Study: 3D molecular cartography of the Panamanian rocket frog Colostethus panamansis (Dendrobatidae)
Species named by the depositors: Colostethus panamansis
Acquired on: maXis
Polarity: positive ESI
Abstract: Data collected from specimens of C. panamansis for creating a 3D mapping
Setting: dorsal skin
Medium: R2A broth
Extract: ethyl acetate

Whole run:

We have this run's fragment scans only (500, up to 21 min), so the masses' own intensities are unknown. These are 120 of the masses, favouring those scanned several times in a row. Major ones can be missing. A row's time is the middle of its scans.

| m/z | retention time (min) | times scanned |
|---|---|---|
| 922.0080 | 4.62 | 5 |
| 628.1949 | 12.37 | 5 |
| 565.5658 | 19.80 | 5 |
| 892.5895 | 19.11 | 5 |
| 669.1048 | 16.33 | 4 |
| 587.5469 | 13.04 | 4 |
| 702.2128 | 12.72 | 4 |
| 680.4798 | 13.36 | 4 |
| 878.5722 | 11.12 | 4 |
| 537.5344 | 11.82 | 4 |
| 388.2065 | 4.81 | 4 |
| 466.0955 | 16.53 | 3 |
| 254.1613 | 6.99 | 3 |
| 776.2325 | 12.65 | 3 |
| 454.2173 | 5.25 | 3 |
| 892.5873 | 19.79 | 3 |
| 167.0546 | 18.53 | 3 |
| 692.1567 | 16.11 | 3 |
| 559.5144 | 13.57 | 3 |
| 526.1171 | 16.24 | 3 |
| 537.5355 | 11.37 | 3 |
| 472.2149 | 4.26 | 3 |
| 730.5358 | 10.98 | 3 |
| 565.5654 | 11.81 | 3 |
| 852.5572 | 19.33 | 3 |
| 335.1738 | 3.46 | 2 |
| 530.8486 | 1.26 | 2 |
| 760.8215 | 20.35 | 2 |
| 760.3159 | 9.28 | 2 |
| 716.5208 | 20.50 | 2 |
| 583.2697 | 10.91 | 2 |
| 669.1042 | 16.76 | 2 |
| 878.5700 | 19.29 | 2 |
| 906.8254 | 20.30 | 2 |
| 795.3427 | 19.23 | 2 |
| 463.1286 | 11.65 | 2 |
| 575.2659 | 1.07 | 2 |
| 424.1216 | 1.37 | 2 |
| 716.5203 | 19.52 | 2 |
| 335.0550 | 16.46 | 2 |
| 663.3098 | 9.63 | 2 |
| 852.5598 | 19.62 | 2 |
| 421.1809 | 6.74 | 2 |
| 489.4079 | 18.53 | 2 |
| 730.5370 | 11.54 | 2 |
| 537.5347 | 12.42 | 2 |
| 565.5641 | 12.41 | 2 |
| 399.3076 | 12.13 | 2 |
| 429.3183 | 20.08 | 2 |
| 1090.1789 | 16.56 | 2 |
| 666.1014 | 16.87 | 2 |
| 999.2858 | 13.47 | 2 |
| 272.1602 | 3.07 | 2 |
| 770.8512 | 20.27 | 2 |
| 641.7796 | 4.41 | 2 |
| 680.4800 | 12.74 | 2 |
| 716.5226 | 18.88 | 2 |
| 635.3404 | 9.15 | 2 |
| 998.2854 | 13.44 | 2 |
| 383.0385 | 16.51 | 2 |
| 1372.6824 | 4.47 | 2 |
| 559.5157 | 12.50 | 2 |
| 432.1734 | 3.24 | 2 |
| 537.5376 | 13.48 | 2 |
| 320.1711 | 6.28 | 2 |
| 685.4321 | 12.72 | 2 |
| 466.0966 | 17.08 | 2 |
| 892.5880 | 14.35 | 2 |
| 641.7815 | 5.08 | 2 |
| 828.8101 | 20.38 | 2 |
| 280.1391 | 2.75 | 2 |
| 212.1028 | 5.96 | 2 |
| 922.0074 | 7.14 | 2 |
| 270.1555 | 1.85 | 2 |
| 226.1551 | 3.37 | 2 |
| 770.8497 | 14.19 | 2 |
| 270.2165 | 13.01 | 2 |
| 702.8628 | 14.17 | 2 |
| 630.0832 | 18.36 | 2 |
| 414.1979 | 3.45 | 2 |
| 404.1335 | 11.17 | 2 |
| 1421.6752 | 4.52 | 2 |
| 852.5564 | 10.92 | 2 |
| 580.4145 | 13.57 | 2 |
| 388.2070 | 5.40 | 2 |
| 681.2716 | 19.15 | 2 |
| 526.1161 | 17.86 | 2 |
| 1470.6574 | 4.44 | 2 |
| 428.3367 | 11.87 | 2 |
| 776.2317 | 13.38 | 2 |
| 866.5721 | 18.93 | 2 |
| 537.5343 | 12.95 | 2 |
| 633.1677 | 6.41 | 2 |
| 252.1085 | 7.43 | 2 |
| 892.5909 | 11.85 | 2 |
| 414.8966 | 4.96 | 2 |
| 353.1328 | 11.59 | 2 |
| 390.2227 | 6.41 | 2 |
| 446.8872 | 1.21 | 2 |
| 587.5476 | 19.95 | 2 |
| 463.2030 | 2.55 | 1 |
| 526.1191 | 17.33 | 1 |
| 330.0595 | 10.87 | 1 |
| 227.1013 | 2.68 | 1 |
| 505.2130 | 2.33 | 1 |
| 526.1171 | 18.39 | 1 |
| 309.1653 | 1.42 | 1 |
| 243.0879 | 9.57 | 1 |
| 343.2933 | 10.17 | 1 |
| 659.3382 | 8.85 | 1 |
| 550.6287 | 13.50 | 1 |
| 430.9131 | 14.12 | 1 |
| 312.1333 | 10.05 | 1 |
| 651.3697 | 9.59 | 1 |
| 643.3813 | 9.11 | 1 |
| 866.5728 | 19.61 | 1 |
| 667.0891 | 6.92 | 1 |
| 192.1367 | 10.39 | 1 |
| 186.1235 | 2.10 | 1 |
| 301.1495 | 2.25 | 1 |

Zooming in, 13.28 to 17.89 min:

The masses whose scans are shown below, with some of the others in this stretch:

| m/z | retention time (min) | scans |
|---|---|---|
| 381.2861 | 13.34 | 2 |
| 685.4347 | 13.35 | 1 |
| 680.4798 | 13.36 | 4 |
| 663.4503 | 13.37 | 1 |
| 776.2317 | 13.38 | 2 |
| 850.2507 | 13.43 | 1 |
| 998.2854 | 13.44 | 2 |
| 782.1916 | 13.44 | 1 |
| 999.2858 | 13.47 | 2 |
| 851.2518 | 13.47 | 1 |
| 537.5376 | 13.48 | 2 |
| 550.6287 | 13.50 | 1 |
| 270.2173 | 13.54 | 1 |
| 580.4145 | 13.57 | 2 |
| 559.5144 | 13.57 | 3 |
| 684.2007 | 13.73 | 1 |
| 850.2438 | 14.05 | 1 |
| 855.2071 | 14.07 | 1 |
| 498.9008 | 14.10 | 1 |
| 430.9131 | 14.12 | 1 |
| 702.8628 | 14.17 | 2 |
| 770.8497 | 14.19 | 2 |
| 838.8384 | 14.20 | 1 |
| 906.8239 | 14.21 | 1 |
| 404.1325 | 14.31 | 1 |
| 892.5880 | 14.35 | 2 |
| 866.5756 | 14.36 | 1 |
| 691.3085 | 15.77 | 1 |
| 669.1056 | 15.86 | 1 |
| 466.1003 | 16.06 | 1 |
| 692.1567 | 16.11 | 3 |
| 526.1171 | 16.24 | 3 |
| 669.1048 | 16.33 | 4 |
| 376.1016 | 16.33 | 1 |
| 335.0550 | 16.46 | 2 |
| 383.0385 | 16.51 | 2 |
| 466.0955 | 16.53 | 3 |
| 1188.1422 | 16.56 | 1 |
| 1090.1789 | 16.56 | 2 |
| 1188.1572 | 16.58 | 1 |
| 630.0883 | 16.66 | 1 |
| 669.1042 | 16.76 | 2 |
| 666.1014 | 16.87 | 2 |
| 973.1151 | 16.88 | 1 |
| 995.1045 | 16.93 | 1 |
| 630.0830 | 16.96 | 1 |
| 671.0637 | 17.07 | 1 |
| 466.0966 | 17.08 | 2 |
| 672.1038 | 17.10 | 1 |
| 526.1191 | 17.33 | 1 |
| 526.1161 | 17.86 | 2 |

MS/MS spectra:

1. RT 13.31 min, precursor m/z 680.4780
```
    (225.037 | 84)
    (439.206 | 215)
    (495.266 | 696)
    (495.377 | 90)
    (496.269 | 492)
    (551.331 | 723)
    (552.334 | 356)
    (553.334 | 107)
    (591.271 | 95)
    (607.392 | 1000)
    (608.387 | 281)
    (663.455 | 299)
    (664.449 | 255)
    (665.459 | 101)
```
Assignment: Ion formula probably C42H67NO4P+. Estimated probability 0.63.
Annotated peaks:
  m/z 664.449 C41H63NO4P+ loss of CH4
  m/z 663.455 C42H64O4P+ loss of NH3
  m/z 608.387 C37H55NO4P+ loss of C5H12
  m/z 607.392 C38H56O4P+ loss of C4H11N
  m/z 551.331 C34H48O4P+ loss of C8H19N
  m/z 495.266 C30H40O4P+ loss of C12H27N
  m/z 439.206 C26H32O4P+

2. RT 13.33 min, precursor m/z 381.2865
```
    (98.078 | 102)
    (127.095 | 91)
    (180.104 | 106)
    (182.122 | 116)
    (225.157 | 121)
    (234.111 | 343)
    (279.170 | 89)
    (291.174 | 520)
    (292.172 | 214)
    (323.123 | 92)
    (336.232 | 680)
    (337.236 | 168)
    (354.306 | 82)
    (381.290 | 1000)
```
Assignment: Ion formula probably C20H37N4O3+. A better scan would help confirm this.

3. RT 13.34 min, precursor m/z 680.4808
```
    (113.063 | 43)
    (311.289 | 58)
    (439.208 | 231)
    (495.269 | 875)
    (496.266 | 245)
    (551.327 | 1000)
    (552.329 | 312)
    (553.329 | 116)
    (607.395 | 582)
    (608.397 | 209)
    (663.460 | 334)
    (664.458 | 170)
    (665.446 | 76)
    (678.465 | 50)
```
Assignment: Ion formula probably C42H67NO4P+. Estimated probability 0.86.
Annotated peaks:
  m/z 663.460 C42H64O4P+ loss of NH3
  m/z 607.395 C38H56O4P+ loss of C4H11N
  m/z 551.327 C34H48O4P+ loss of C8H19N
  m/z 496.266 C29H39NO4P+ loss of C13H28
  m/z 495.269 C30H40O4P+ loss of C12H27N
  m/z 439.208 C26H32O4P+

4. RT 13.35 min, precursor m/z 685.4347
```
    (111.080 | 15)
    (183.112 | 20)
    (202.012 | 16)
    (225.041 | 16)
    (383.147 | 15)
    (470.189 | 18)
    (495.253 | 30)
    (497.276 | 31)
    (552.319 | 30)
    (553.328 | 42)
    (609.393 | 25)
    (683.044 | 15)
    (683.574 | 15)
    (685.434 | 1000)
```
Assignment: Ion formula probably C42H63NaO4P+. This ion alone may not settle the call.

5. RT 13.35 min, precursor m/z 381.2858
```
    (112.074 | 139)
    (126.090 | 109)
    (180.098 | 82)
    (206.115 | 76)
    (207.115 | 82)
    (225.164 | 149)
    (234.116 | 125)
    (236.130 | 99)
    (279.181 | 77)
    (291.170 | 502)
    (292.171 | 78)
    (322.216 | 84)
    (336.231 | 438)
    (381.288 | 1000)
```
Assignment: Ion formula probably C20H37N4O3+. A better scan would help confirm this.

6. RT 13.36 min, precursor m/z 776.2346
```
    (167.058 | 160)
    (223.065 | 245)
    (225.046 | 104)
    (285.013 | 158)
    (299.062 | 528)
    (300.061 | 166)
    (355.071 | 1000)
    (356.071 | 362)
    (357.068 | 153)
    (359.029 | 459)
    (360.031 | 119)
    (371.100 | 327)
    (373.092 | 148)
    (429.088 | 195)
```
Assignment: Likely siloxane background ion. Estimated probability 0.95.

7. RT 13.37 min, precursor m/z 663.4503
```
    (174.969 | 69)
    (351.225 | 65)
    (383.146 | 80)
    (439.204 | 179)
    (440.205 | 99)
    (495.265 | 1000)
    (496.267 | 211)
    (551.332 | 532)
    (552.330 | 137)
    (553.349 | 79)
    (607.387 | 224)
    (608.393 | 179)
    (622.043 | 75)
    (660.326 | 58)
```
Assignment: Level 3: C42H63O4P | [M+H]+ | Tris(2,4-di-tert-butylphenyl)phosphate or isomer | CC(C)(C)c1ccc(OP(=O)(Oc2ccc(C(C)(C)C)cc2C(C)(C)C)Oc2ccc(C(C)(C)C)cc2C(C)(C)C)c(C(C)(C)C)c1. Compound class: Organic acids and derivatives / Organic phosphoric acids and derivatives.
Annotated peaks:
  m/z 607.387 C38H56O4P+ loss of C4H8
  m/z 551.332 C34H48O4P+ loss of C8H16
  m/z 495.265 C30H40O4P+ loss of C12H24
  m/z 439.204 C26H32O4P+

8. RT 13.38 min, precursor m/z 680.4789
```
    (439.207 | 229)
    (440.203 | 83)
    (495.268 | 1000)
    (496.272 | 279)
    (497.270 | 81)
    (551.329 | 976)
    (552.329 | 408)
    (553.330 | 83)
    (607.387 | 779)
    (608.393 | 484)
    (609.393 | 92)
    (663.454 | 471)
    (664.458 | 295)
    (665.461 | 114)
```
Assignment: Comes out with scan 7, and the two masses fit one molecule, C42H63O4P, as [M+H]+ there and [M+NH4]+ here. That would make the ion C42H67NO4P+.
Annotated peaks:
  m/z 663.454 C42H64O4P+ loss of NH3
  m/z 608.393 C37H55NO4P+ loss of C5H12
  m/z 607.387 C38H56O4P+ loss of C4H11N
  m/z 552.329 C33H47NO4P+ loss of C9H20
  m/z 551.329 C34H48O4P+ loss of C8H19N
  m/z 495.268 C30H40O4P+ loss of C12H27N
  m/z 440.203 C25H31NO4P+
  m/z 439.207 C26H32O4P+

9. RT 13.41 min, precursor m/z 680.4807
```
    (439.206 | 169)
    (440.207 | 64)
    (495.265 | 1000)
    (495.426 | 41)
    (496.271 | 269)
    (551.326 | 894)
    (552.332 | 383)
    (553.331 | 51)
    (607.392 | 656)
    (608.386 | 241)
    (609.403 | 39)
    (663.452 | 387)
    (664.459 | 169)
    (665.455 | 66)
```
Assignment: Comes out with scan 7, and together they fit one molecule, C42H63O4P, as [M+H]+ there and [M+NH4]+ here. The ion is then C42H67NO4P+.
Annotated peaks:
  m/z 663.452 C42H64O4P+ loss of NH3
  m/z 608.386 C37H55NO4P+ loss of C5H12
  m/z 607.392 C38H56O4P+ loss of C4H11N
  m/z 551.326 C34H48O4P+ loss of C8H19N
  m/z 495.265 C30H40O4P+ loss of C12H27N
  m/z 439.206 C26H32O4P+

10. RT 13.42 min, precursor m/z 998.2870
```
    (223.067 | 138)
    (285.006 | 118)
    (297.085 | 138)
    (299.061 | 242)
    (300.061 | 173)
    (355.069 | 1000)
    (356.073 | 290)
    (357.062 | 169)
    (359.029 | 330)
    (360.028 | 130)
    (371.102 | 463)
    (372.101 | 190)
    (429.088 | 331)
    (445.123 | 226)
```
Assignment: Likely siloxane background ion. Estimated probability 0.95.

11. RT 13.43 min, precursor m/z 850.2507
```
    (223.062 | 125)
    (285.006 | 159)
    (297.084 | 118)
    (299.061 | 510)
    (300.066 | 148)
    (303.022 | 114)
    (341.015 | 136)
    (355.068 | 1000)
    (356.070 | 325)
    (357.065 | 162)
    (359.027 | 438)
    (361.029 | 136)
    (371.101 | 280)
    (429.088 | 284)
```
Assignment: Likely siloxane background ion. Estimated probability 0.95.

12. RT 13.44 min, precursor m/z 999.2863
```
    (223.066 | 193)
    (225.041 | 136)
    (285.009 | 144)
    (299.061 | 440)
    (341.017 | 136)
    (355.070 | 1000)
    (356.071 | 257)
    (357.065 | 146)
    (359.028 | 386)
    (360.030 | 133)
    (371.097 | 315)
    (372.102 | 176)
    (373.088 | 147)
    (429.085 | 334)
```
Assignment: Likely siloxane background ion. Estimated probability 0.95.

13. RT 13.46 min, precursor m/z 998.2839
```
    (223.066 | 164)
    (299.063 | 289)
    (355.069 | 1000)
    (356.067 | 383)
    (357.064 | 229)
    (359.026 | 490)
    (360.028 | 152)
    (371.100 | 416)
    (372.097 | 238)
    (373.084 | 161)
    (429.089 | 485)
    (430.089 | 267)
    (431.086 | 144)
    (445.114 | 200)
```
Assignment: Likely siloxane background ion. Estimated probability 0.95.

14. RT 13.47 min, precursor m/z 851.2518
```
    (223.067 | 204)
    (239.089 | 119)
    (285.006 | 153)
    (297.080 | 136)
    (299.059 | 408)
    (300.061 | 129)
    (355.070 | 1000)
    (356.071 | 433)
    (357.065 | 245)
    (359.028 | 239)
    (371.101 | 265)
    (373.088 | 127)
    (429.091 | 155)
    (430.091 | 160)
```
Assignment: Likely siloxane background ion. Estimated probability 0.95.

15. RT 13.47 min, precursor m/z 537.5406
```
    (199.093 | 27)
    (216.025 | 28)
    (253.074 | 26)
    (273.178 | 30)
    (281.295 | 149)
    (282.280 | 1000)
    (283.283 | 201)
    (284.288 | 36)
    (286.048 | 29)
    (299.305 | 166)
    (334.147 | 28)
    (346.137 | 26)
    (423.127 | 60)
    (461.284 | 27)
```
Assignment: Tentatively N-[2-(hexadecanoylamino)ethyl]hexadecanamide, CCCCCCCCCCCCCCCC(=O)NCCNC(=O)CCCCCCCCCCCCCCC or a related isomer (C34H68N2O2, [M+H]+). A better scan would help confirm this. Estimated probability 0.67.
Annotated peaks:
  m/z 299.305 C18H39N2O+
  m/z 282.280 C18H36NO+
  m/z 281.295 C18H37N2+

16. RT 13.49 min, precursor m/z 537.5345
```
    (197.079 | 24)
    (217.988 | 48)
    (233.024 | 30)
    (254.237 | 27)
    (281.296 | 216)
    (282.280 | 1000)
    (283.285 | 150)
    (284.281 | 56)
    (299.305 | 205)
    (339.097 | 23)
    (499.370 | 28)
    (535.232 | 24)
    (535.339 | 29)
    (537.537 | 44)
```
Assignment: Tentatively N-[2-(hexadecanoylamino)ethyl]hexadecanamide, CCCCCCCCCCCCCCCC(=O)NCCNC(=O)CCCCCCCCCCCCCCC or a related isomer (C34H68N2O2, [M+H]+). Estimated probability 0.64. Likely class: Fatty Acyls.
Annotated peaks:
  m/z 537.537 C34H69N2O2+ precursor
  m/z 299.305 C18H39N2O+
  m/z 282.280 C18H36NO+
  m/z 281.296 C18H37N2+

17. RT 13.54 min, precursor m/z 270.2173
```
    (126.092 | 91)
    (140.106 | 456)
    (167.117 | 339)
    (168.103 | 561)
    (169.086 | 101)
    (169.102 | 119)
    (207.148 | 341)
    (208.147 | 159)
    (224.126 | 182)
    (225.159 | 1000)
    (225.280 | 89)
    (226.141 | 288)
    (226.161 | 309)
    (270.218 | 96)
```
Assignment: Ion formula probably C14H28N3O2+. Estimated probability 0.86.
Annotated peaks:
  m/z 270.218 C14H28N3O2+ precursor
  m/z 225.159 C12H21N2O2+ loss of C2H7N
  m/z 207.148 C12H19N2O+
  m/z 168.103 C9H14NO2+ loss of C5H14N2
  m/z 167.117 C9H15N2O+ loss of C5H13NO
  m/z 140.106 C8H14NO+ loss of C6H14N2O
  m/z 126.092 C7H12NO+ loss of C7H16N2O

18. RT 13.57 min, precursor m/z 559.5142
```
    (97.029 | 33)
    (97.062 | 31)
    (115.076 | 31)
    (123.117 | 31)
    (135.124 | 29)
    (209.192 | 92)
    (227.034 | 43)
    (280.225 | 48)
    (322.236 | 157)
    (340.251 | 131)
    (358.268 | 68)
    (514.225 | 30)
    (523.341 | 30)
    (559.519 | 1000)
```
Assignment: Ion formula probably C34H68N2NaO2+. This ion alone may not settle the call.

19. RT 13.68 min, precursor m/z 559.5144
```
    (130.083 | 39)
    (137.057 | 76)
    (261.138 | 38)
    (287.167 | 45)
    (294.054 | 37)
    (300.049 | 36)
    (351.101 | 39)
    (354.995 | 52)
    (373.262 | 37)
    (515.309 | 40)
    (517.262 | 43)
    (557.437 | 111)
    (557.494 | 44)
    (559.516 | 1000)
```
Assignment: The ion is C34H68N2NaO2+. This ion alone may not settle the call.

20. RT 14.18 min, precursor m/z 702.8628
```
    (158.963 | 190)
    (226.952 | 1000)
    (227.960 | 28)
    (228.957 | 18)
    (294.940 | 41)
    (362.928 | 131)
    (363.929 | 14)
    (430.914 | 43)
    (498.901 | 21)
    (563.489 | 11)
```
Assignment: Likely salt cluster ion. A better scan would help confirm this. Estimated probability 0.73.

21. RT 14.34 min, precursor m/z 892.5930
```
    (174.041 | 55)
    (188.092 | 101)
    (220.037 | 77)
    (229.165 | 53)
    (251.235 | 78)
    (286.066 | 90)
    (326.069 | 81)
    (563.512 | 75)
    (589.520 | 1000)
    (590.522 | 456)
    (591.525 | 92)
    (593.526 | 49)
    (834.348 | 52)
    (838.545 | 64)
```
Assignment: Ion formula probably C46H87NO13P+. Estimated probability 0.75. Likely class: Glycerophospholipids.
Annotated peaks:
  m/z 838.545 C42H81NO13P+ loss of C4H6
  m/z 593.526 C34H74O5P+
  m/z 589.520 C38H69O4+
  m/z 563.512 C33H72O4P+
  m/z 251.235 C17H31O+
  m/z 188.092 C8H14NO4+
  m/z 174.041 C6H8NO5+

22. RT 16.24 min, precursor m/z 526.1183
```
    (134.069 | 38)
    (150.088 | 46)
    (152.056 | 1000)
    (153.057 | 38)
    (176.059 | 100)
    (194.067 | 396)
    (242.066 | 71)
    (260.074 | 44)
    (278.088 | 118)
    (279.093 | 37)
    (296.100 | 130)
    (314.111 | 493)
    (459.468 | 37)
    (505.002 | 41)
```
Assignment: Likely formula C16H24N5O13P ([M+H]+, ion C16H25N5O13P+). Estimated probability 0.81. Likely class: Purine nucleotides.
Annotated peaks:
  m/z 150.088 C4H12N3O3+

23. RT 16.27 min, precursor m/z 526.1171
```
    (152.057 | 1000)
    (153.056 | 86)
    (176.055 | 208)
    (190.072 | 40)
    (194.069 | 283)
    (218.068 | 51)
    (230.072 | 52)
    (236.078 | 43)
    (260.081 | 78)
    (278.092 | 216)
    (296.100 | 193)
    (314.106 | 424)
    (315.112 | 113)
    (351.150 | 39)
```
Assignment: Likely formula C16H24N5O13P ([M+H]+, ion C16H25N5O13P+). Estimated probability 0.81. Likely class: Purine nucleotides.
Annotated peaks:
  m/z 314.106 C10H20NO10+

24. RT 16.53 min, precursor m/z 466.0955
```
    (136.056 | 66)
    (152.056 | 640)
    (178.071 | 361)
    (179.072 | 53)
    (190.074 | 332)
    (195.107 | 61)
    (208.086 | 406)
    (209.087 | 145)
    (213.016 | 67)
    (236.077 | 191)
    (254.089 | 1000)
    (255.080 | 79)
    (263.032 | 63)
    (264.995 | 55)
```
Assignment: Likely formula C14H20N5O11P ([M+H]+, ion C14H21N5O11P+). Estimated probability 0.82.
Candidates for C14H20N5O11P [M+H]+, with the chance of each:
  O=C(O)C(CCO)Nc1nc2c(ncn2C2OC(COP(=O)(O)O)C(O)C2O)c(=O)[nH]1, p=0.19
  CC(Nc1nc2c(ncn2C2OC(COP(=O)(O)O)C(O)C2O)c(=O)[nH]1)C(O)C(=O)O (in silico), p=0.07
  not listed, p=0.74
Annotated peaks:
  m/z 195.107 C5H15N4O4+

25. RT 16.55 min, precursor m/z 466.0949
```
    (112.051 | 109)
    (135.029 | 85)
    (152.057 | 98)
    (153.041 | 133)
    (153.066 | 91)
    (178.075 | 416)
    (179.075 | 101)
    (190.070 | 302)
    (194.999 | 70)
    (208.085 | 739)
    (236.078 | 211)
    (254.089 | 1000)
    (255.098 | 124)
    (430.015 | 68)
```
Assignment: Likely formula C14H20N5O11P ([M+H]+, ion C14H21N5O11P+). Estimated probability 0.81. Likely class: Purine nucleotides. A better scan would help confirm this.
Candidates for C14H20N5O11P [M+H]+, with the chance of each:
  O=C(O)C(CCO)Nc1nc2c(ncn2C2OC(COP(=O)(O)O)C(O)C2O)c(=O)[nH]1, p=0.16
  CC(Nc1nc2c(ncn2C2OC(COP(=O)(O)O)C(O)C2O)c(=O)[nH]1)C(O)C(=O)O (in silico), p=0.05
  not listed, p=0.79

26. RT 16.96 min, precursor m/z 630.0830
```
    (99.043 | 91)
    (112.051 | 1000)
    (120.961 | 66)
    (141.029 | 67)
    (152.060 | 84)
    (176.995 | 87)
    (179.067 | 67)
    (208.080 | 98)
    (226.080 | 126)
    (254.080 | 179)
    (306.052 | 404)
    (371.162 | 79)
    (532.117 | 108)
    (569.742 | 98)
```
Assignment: Ion formula probably C18H26N5O16P2+. Estimated probability 0.58.
Candidates for C18H25N5O16P2 [M+H]+, with the chance of each:
  Nc1ccn(C2OC(COP(=O)(O)OP(=O)(O)OCC3OC(n4ccc(=O)[nH]c4=O)C(O)C3O)C(O)C2O)c(=O)n1, p=0.20
  Nc1ccn(C2OC(COP(=O)(O)O)C(OP(=O)(O)OCC3OC(n4ccc(=O)[nH]c4=O)C(O)C3O)C2O)c(=O)n1, p=0.14
  Nc1ccn(C2OC(COP(=O)(O)O)C(O)C2OP(=O)(O)OCC2OC(n3ccc(=O)[nH]c3=O)C(O)C2O)c(=O)n1, p=0.04
  not listed, p=0.62
Annotated peaks:
  m/z 208.080 C7H14NO6+
  m/z 141.029 C5H5N2O3+

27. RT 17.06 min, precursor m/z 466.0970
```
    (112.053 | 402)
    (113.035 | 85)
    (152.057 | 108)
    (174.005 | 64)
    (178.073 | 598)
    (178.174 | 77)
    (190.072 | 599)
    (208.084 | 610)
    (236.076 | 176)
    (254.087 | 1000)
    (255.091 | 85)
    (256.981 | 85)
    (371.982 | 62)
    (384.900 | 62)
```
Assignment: Likely formula C14H20N5O11P ([M+H]+, ion C14H21N5O11P+). Estimated probability 0.84. Likely class: Purine nucleotides.
Candidates for C14H20N5O11P [M+H]+, with the chance of each:
  O=C(O)C(CCO)Nc1nc2c(ncn2C2OC(COP(=O)(O)O)C(O)C2O)c(=O)[nH]1, p=0.20
  CC(Nc1nc2c(ncn2C2OC(COP(=O)(O)O)C(O)C2O)c(=O)[nH]1)C(O)C(=O)O (in silico), p=0.07
  not listed, p=0.73

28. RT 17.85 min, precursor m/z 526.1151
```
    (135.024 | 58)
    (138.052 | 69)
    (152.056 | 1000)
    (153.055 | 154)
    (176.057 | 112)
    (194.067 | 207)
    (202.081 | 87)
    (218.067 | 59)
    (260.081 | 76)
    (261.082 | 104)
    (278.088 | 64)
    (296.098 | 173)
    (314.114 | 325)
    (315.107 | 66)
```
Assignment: Likely formula C16H24N5O13P ([M+H]+, ion C16H25N5O13P+). Estimated probability 0.82. Likely class: Purine nucleotides.

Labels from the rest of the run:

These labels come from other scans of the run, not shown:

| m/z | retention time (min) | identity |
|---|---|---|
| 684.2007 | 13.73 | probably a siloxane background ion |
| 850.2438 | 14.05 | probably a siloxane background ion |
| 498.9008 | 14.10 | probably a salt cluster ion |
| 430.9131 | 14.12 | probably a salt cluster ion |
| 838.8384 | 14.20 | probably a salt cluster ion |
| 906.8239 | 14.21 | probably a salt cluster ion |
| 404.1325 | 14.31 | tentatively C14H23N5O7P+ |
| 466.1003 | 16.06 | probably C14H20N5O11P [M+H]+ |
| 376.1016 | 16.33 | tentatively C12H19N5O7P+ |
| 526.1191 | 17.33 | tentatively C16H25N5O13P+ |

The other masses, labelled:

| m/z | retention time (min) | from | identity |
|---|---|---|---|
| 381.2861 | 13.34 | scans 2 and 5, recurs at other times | tentatively C20H37N4O3+ (perhaps background, or a peak's tail) |
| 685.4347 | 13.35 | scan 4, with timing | probably [M+Na]+ of the molecule that gives 663.4503 (tentatively Tris(2,4-di-tert-butylphenyl)phosphate or an isomer), usually a lab contaminant |
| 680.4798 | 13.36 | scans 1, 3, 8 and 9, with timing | probably [M+NH4]+ of the molecule that gives 663.4503 (tentatively Tris(2,4-di-tert-butylphenyl)phosphate or an isomer), usually a lab contaminant |
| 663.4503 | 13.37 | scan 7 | tentatively Tris(2,4-di-tert-butylphenyl)phosphate or an isomer, C42H63O4P [M+H]+, usually a lab contaminant |
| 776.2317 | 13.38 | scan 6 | probably a siloxane background ion |
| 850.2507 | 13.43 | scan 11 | probably a siloxane background ion |
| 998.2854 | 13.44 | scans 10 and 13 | probably a siloxane background ion |
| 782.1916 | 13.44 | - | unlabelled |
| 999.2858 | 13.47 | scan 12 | probably a siloxane background ion |
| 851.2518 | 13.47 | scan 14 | probably a siloxane background ion |
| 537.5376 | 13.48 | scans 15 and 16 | tentatively N-[2-(hexadecanoylamino)ethyl]hexadecanamide or an isomer, C34H68N2O2 [M+H]+, usually a lab contaminant |
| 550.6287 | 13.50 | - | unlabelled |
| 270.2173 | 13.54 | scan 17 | tentatively C14H28N3O2+ |
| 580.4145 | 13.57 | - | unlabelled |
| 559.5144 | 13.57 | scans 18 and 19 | tentatively C34H68N2NaO2+ |
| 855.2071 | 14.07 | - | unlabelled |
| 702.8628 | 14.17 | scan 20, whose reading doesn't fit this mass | unlabelled |
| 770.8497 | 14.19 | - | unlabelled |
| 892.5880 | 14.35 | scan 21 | tentatively C46H87NO13P+ |
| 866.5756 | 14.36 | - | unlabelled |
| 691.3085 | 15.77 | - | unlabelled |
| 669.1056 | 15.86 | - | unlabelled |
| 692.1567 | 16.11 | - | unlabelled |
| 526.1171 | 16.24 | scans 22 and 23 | probably C16H24N5O13P [M+H]+ |
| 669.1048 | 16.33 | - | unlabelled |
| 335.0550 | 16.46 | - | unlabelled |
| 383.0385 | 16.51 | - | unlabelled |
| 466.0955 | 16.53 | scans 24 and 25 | probably C14H20N5O11P [M+H]+ |
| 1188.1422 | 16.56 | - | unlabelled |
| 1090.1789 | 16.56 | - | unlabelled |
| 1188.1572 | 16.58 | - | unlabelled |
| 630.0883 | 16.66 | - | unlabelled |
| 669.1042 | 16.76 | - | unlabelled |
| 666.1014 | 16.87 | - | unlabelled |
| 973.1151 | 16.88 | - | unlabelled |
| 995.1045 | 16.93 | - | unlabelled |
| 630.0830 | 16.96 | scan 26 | tentatively C18H26N5O16P2+ |
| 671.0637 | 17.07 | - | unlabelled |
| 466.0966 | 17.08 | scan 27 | probably C14H20N5O11P [M+H]+ |
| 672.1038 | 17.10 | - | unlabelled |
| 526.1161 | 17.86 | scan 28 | probably C16H24N5O13P [M+H]+ |

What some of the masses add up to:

- At 13.37 min, 3 masses probably come from one molecule, tentatively Tris(2,4-di-tert-butylphenyl)phosphate or an isomer (C42H63O4P), usually a lab contaminant: 663.4503 [M+H]+, 685.4347 [M+Na]+ and 680.4798 [M+NH4]+.